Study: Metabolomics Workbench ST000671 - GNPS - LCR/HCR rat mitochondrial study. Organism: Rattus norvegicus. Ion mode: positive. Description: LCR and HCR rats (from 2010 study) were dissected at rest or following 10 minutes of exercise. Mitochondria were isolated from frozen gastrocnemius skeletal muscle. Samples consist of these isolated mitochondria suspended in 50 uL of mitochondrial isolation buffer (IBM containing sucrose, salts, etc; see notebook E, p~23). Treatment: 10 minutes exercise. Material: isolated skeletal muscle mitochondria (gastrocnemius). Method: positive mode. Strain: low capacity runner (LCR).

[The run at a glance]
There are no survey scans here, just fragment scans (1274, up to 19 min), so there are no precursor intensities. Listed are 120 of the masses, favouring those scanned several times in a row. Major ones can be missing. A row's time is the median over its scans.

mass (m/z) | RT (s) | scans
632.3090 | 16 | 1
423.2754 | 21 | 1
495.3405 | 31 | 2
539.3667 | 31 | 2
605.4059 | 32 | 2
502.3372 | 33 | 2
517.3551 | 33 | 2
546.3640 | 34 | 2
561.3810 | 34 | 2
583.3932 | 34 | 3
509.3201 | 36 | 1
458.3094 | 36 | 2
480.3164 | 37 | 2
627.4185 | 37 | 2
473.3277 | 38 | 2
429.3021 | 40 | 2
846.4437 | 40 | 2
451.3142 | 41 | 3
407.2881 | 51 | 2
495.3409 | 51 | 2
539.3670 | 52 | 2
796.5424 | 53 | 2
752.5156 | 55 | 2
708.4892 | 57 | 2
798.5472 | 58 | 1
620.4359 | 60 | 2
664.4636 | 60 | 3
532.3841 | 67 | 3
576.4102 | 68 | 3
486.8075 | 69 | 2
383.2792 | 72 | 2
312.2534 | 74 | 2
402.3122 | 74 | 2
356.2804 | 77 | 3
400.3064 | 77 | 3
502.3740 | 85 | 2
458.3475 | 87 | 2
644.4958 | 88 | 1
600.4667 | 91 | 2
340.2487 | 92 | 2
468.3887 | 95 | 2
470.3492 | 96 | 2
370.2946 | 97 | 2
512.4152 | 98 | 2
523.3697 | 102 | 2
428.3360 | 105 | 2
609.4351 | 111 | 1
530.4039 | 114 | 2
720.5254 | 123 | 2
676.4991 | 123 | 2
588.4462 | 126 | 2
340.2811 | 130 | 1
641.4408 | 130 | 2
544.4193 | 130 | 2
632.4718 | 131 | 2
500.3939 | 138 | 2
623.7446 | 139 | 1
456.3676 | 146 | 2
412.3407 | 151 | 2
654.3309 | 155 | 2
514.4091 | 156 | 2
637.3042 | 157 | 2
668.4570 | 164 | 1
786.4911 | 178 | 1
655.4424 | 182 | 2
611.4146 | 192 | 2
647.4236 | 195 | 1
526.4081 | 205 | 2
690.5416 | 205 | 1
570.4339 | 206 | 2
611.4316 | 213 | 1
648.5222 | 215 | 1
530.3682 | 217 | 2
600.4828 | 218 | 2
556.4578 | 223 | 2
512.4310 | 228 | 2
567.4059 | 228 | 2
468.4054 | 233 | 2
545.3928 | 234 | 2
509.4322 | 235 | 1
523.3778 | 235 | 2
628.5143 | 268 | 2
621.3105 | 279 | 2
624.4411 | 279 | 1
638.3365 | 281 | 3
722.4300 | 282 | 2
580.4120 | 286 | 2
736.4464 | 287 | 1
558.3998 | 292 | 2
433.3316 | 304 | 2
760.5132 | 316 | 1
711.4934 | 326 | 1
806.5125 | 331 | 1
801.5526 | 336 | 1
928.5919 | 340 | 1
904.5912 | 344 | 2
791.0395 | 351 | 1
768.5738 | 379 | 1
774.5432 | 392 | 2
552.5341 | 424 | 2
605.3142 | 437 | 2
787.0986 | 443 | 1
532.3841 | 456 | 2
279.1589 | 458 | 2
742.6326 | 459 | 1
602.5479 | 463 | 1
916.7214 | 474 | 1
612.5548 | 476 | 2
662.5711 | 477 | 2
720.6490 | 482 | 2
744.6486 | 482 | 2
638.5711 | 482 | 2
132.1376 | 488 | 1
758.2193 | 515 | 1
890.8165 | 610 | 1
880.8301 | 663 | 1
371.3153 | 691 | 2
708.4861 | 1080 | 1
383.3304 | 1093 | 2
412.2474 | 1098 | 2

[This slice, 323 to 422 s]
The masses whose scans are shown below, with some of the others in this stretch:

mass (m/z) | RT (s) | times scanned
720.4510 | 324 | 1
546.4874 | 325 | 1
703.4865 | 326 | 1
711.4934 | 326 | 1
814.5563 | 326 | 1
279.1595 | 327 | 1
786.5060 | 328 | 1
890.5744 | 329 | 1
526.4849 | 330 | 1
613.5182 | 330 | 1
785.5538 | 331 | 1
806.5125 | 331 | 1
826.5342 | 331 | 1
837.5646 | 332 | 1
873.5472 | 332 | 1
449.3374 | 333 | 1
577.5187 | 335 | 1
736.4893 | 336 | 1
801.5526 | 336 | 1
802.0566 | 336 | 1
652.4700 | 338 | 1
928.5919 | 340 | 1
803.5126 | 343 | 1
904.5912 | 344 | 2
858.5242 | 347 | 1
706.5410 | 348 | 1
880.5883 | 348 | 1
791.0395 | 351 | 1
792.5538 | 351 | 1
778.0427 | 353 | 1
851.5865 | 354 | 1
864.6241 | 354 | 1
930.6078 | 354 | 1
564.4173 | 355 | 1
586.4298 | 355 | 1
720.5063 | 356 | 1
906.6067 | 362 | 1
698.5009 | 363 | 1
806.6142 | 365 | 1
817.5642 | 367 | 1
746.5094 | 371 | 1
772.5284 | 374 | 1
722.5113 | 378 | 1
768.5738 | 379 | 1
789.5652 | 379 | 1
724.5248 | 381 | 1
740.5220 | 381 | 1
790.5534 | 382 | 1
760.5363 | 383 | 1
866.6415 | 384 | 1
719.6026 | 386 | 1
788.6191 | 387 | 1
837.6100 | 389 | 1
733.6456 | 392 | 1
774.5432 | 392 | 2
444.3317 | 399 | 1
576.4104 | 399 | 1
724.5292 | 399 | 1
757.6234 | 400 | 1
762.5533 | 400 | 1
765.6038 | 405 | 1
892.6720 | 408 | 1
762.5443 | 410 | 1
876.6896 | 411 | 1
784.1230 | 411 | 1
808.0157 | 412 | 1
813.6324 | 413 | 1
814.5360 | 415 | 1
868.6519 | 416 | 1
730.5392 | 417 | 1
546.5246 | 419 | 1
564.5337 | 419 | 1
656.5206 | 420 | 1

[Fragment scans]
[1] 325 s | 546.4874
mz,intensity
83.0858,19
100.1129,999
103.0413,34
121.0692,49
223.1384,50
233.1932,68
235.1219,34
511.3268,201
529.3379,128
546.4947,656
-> Low-mass fragments fit 100.1129 C6H14N+. Ranked ion formulas (unconfirmed): C35H64NO3+, score 0.56. If right, neutral C35H63NO3, [M+H]+. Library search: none.

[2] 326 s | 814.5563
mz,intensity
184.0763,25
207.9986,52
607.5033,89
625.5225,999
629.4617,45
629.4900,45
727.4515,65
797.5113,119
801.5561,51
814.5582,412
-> [M+NH4]+ of PG 38:5, C44H77O10P (rule-based lipid annotation).
Assigned peaks: 625.5225 C41H69O4+; 727.4515 C39H68O10P+ (C5H13N lost); 814.5582 C44H81NO10P+ precursor

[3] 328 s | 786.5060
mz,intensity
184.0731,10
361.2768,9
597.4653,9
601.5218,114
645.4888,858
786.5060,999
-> PE 40:9, C45H72NO8P, [M+H]+; phosphatidylethanolamine by its class-specific fragments.
Assigned peaks: 645.4888 C43H65O4+; 786.5060 C45H73NO8P+ precursor

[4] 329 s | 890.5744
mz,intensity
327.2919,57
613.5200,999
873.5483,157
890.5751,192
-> C46H85NO13P+; most likely C46H81O13P as [M+NH4]+. No structure assigned. Likely class: Glycerophospholipids.
Assigned peaks: 613.5200 C40H69O4+; 873.5483 C46H82O13P+ (NH3 lost); 890.5751 C46H85NO13P+ precursor

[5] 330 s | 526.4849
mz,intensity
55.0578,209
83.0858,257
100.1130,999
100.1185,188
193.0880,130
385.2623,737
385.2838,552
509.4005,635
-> Low-mass fragments fit 100.1130 C6H14N+, 83.0858 C6H11+. Formula: undetermined. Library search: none.

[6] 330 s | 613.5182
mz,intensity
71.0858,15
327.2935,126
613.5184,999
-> Best ion formula, uncertain: C40H69O4+. A better scan would help confirm this.

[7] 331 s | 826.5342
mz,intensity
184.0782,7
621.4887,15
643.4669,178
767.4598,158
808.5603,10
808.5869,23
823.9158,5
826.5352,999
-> C46H78NNaO8P+; most likely C46H78NO8P as [M+Na]+. No structure assigned. Likely class: Glycerophospholipids.
Assigned peaks: 767.4598 C43H69NaO8P+ (C3H9N lost); 826.5352 C46H78NNaO8P+ precursor

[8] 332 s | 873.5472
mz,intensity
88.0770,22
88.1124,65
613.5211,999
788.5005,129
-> Comes out with scan 4, and together they fit one molecule, C46H81O13P, as [M+NH4]+ there and [M+H]+ here. Lipid PI 37:4 (C46H81O13P, [M+H]+); chains and positions are not fixed.
Assigned peaks: 613.5211 C40H69O4+; 788.5005 C45H73O9P+•

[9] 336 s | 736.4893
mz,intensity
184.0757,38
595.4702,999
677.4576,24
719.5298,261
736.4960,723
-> Level 3: PE 36:6 | C41H70NO8P | [M+H]+.

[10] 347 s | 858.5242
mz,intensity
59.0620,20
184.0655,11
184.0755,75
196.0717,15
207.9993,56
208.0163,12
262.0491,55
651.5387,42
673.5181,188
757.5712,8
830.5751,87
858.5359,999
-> Tentatively the lipid PS 40:6 (C46H78NO10P, [M+Na]+).
Assigned peaks: 184.0755 C12H10NO+; 207.9993 C3H8NNaO6P+; 858.5359 C46H78NNaO10P+ precursor

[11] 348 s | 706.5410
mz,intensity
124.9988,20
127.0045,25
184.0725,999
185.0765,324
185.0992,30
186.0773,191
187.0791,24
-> Fragments are those of a phosphatidylcholine. Mass fits PC 30:0, C38H76NO8P, as [M+H]+.
Assigned peaks: 184.0725 C5H15NO4P+

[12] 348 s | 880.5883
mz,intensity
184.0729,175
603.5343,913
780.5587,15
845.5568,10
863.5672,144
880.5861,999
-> Lipid: PI 36:2 (C45H83O13P, [M+NH4]+).
Assigned peaks: 603.5343 C39H71O4+; 863.5672 C45H84O13P+ (NH3 lost); 880.5861 C45H87NO13P+ precursor

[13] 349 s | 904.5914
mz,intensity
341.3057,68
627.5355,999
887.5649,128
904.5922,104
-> C47H87NO13P+; most likely C47H83O13P as [M+NH4]+. No structure assigned. Likely class: Glycerophospholipids.
Assigned peaks: 341.3057 C21H41O3+; 627.5355 C41H71O4+; 887.5649 C47H84O13P+ (NH3 lost); 904.5922 C47H87NO13P+ precursor

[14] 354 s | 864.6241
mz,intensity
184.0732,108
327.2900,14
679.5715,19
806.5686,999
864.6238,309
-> Best ion formula, uncertain: C46H88NO13+. The selected precursor is its M+2 isotope peak.

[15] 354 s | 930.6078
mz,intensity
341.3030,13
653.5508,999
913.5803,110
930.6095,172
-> C49H89NO13P+; most likely C49H85O13P as [M+NH4]+. No structure assigned. Likely class: Glycerophospholipids.
Assigned peaks: 913.5803 C49H86O13P+ (NH3 lost); 930.6095 C49H89NO13P+ precursor

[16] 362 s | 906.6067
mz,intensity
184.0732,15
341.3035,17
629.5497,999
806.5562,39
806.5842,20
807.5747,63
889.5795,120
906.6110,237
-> Fragments are those of a phosphatidylinositol. Mass fits PI 38:3, C47H85O13P, as [M+NH4]+.
Assigned peaks: 629.5497 C41H73O4+; 807.5747 C43H84O11P+ (C4H5NO2 lost); 889.5795 C47H86O13P+ (NH3 lost); 906.6110 C47H89NO13P+ precursor

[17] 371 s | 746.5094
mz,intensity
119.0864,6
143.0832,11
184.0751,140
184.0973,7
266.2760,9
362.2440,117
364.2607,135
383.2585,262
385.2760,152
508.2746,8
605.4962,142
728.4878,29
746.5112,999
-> The ion is best explained as C43H73NO7P+.
Assigned peaks: 184.0751 C12H10NO+; 362.2440 C18H37NO4P+; 364.2607 C18H39NO4P+; 383.2585 C25H35O3+; 605.4962 C41H65O3+; 746.5112 C43H73NO7P+ precursor

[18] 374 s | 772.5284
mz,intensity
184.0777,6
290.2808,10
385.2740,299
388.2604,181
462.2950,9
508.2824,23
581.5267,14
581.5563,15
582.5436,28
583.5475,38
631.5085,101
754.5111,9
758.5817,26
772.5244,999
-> Likely the lipid PE O-40:9 (C45H74NO7P, [M+H]+).
Assigned peaks: 385.2740 C25H37O3+; 388.2604 C20H39NO4P+; 508.2824 C27H43NO6P+; 581.5267 C40H69O2+; 583.5475 C40H71O2+; 631.5085 C43H67O3+; 772.5244 C45H75NO7P+ precursor

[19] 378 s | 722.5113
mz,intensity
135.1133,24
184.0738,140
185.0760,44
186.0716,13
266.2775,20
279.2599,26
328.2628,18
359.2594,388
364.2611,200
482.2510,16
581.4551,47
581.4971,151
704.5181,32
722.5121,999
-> Best ion formula, uncertain: C41H73NO7P+. Another ion of the same compound would help confirm this.
Assigned peaks: 184.0738 C5H15NO4P+; 328.2628 C22H34NO+; 359.2594 C23H35O3+; 364.2611 C18H39NO4P+; 722.5121 C41H73NO7P+ precursor

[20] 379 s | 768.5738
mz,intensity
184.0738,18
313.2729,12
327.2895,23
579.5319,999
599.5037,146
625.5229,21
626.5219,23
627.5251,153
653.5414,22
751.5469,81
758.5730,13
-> [M+NH4]+ of PG 34:0, C40H79O10P (rule-based lipid annotation).
Assigned peaks: 579.5319 C37H71O4+; 599.5037 C39H67O4+; 751.5469 C40H80O10P+ (NH3 lost)

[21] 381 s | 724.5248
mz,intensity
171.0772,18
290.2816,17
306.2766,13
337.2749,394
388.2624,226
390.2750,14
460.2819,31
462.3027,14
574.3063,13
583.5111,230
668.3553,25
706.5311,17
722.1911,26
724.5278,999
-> Tentatively the lipid PE O-36:5 (C41H74NO7P, [M+H]+).
Assigned peaks: 171.0772 C5H16O4P+; 337.2749 C21H37O3+; 460.2819 C23H43NO6P+; 583.5111 C39H67O3+; 724.5278 C41H75NO7P+ precursor

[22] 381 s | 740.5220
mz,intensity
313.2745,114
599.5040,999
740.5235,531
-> Composition C41H75NO8P+; not identified further. Likely class: Glycerophospholipids.
Assigned peaks: 313.2745 C19H37O3+; 599.5040 C39H67O4+; 740.5235 C41H75NO8P+ precursor

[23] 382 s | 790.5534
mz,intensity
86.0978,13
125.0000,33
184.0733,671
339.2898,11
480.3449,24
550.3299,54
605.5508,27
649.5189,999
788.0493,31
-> Best ion formula, uncertain: C40H82NNaO10P+. Another ion of the same compound would help confirm this.
Assigned peaks: 649.5189 C36H74O7P+

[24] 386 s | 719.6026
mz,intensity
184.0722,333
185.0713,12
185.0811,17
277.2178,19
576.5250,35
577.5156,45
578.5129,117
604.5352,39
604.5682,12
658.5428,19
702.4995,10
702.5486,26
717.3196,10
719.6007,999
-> sphingomyelin; SM 35:0;O2; C40H83N2O6P; [M+H]+.
Assigned peaks: 277.2178 C18H29O2+; 719.6007 C40H84N2O6P+ precursor

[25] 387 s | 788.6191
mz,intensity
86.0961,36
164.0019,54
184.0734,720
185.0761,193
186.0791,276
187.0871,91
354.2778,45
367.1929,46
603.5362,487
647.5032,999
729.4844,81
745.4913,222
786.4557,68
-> [M+H]+ of PC 36:1, C44H86NO8P (rule-based lipid annotation).
Assigned peaks: 184.0734 C5H15NO4P+; 603.5362 C39H71O4+; 647.5032 C36H72O7P+

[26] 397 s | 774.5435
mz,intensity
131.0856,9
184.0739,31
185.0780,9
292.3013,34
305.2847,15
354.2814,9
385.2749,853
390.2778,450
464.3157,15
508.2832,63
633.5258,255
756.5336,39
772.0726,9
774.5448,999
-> C45H77NO7P+; most likely C45H76NO7P as [M+H]+. No structure assigned. Likely class: Glycerophospholipids.
Assigned peaks: 385.2749 C25H37O3+; 508.2832 C27H43NO6P+; 633.5258 C43H69O3+; 756.5336 C45H75NO6P+ (H2O lost); 774.5448 C45H77NO7P+ precursor

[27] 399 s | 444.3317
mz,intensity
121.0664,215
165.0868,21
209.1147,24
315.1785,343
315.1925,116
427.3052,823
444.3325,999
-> Best ion formula, uncertain: C24H46NO6+. The call may need more than this one scan.
Candidates for C24H42O6 [M+NH4]+, with the chance of each: 0.52 CC(C)(C)CC(C)(C)c1ccc(OCCOCCOCCOCCOCCO)cc1; 0.48 something else
Assigned peaks: 427.3052 C24H43O6+ (NH3 lost); 444.3325 C24H46NO6+ precursor

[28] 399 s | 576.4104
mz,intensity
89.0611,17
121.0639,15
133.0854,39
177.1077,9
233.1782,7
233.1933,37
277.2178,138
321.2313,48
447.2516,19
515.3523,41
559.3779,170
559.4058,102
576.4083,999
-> Best ion formula, uncertain: C30H58NO9+. The call may need more than this one scan.

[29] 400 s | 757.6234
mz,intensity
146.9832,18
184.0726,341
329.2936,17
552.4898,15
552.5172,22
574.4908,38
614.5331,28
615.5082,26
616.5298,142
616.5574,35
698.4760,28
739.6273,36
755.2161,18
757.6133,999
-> Likely the lipid SM 38:2;O2 (C43H85N2O6P, [M+H]+).
Assigned peaks: 184.0726 C5H15NO4P+; 329.2936 C22H37N2+; 615.5082 C36H72O5P+

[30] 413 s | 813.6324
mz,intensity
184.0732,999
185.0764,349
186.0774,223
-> Best ion formula, uncertain: C42H90N2O10P+. Another ion of the same compound would help confirm this.
Assigned peaks: 184.0732 C5H15NO4P+

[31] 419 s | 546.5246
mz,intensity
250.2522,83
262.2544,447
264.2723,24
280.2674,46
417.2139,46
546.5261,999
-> Tentatively the lipid Cer 36:2;O2 (C36H69NO3, [M+H-H2O]+).
Assigned peaks: 250.2522 C17H32N+; 262.2544 C18H32N+; 546.5261 C36H68NO2+ precursor

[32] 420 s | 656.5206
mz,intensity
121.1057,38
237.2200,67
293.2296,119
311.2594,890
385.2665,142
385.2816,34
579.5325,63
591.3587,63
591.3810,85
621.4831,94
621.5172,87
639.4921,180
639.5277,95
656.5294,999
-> Best ion formula, uncertain: C41H70NO5+.
Assigned peaks: 311.2594 C19H35O3+; 656.5294 C41H70NO5+ precursor

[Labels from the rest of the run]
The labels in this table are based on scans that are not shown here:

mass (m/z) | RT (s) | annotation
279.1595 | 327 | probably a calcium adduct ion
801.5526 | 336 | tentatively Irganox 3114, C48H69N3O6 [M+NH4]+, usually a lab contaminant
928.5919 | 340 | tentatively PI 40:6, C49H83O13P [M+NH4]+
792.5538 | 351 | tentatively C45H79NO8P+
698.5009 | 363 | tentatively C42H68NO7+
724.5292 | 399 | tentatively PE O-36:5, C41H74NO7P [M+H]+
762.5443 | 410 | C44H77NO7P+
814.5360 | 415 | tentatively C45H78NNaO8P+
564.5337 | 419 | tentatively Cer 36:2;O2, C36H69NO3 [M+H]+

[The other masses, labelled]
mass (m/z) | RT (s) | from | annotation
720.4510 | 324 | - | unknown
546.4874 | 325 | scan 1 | unknown
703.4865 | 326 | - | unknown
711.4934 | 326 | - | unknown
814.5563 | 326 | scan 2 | PG 38:5 or its isomer BMP, C44H77O10P [M+NH4]+
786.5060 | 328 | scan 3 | PE 40:9, C45H72NO8P [M+H]+
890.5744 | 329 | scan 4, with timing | probably [M+NH4]+ of the molecule that gives 873.5472 (PI 37:4)
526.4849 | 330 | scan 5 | unknown
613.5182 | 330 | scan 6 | tentatively C40H69O4+
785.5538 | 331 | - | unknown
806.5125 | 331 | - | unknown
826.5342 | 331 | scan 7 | probably C46H78NO8P [M+Na]+
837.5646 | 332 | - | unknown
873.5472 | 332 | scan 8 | PI 37:4, C46H81O13P [M+H]+
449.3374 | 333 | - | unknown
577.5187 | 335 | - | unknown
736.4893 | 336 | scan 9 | PE 36:6, C41H70NO8P [M+H]+
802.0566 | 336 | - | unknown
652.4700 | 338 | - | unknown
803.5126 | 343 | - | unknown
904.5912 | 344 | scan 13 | probably C47H83O13P [M+NH4]+
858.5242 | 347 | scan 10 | tentatively PS 40:6, C46H78NO10P [M+Na]+
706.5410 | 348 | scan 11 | PC 30:0, C38H76NO8P [M+H]+
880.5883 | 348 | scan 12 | PI 36:2, C45H83O13P [M+NH4]+
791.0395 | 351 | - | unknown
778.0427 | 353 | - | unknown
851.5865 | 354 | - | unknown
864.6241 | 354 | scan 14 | perhaps an isotope peak of C46H88NO13+
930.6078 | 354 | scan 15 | probably C49H85O13P [M+NH4]+
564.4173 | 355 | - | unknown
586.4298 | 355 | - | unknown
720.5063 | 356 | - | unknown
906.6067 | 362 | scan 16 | PI 38:3, C47H85O13P [M+NH4]+
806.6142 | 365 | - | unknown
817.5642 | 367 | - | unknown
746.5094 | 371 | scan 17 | C43H73NO7P+
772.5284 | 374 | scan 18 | likely PE O-40:9, C45H74NO7P [M+H]+
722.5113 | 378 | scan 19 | tentatively C41H73NO7P+
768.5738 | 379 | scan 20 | PG 34:0 or its isomer BMP, C40H79O10P [M+NH4]+
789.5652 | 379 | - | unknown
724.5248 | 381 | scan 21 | tentatively PE O-36:5, C41H74NO7P [M+H]+
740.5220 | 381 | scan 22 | C41H75NO8P+
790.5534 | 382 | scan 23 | tentatively C40H82NNaO10P+
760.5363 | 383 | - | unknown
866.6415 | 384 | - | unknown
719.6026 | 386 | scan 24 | SM 35:0;O2, C40H83N2O6P [M+H]+
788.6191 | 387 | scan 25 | PC 36:1, C44H86NO8P [M+H]+
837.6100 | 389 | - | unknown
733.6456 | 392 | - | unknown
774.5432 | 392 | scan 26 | probably C45H76NO7P [M+H]+
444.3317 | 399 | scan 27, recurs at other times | tentatively C24H46NO6+ (perhaps background, or a peak's tail)
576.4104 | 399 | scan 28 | tentatively C30H58NO9+
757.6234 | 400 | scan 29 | likely SM 38:2;O2, C43H85N2O6P [M+H]+
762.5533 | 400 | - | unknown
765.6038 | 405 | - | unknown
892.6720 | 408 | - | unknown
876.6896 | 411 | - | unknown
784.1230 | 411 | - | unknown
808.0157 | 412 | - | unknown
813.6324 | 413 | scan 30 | tentatively C42H90N2O10P+
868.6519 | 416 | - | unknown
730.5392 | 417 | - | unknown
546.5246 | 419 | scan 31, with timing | probably [M+H-H2O]+ of the molecule that gives 564.5337 (tentatively Cer 36:2;O2)
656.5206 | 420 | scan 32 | tentatively C41H70NO5+

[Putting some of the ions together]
- At 332 s, 2 masses probably come from one molecule, PI 37:4 (C46H81O13P): 873.5472 [M+H]+ and 890.5744 [M+NH4]+.
- At 419 s, 2 masses probably come from one molecule, tentatively Cer 36:2;O2 (C36H69NO3): 564.5337 [M+H]+ and 546.5246 [M+H-H2O]+.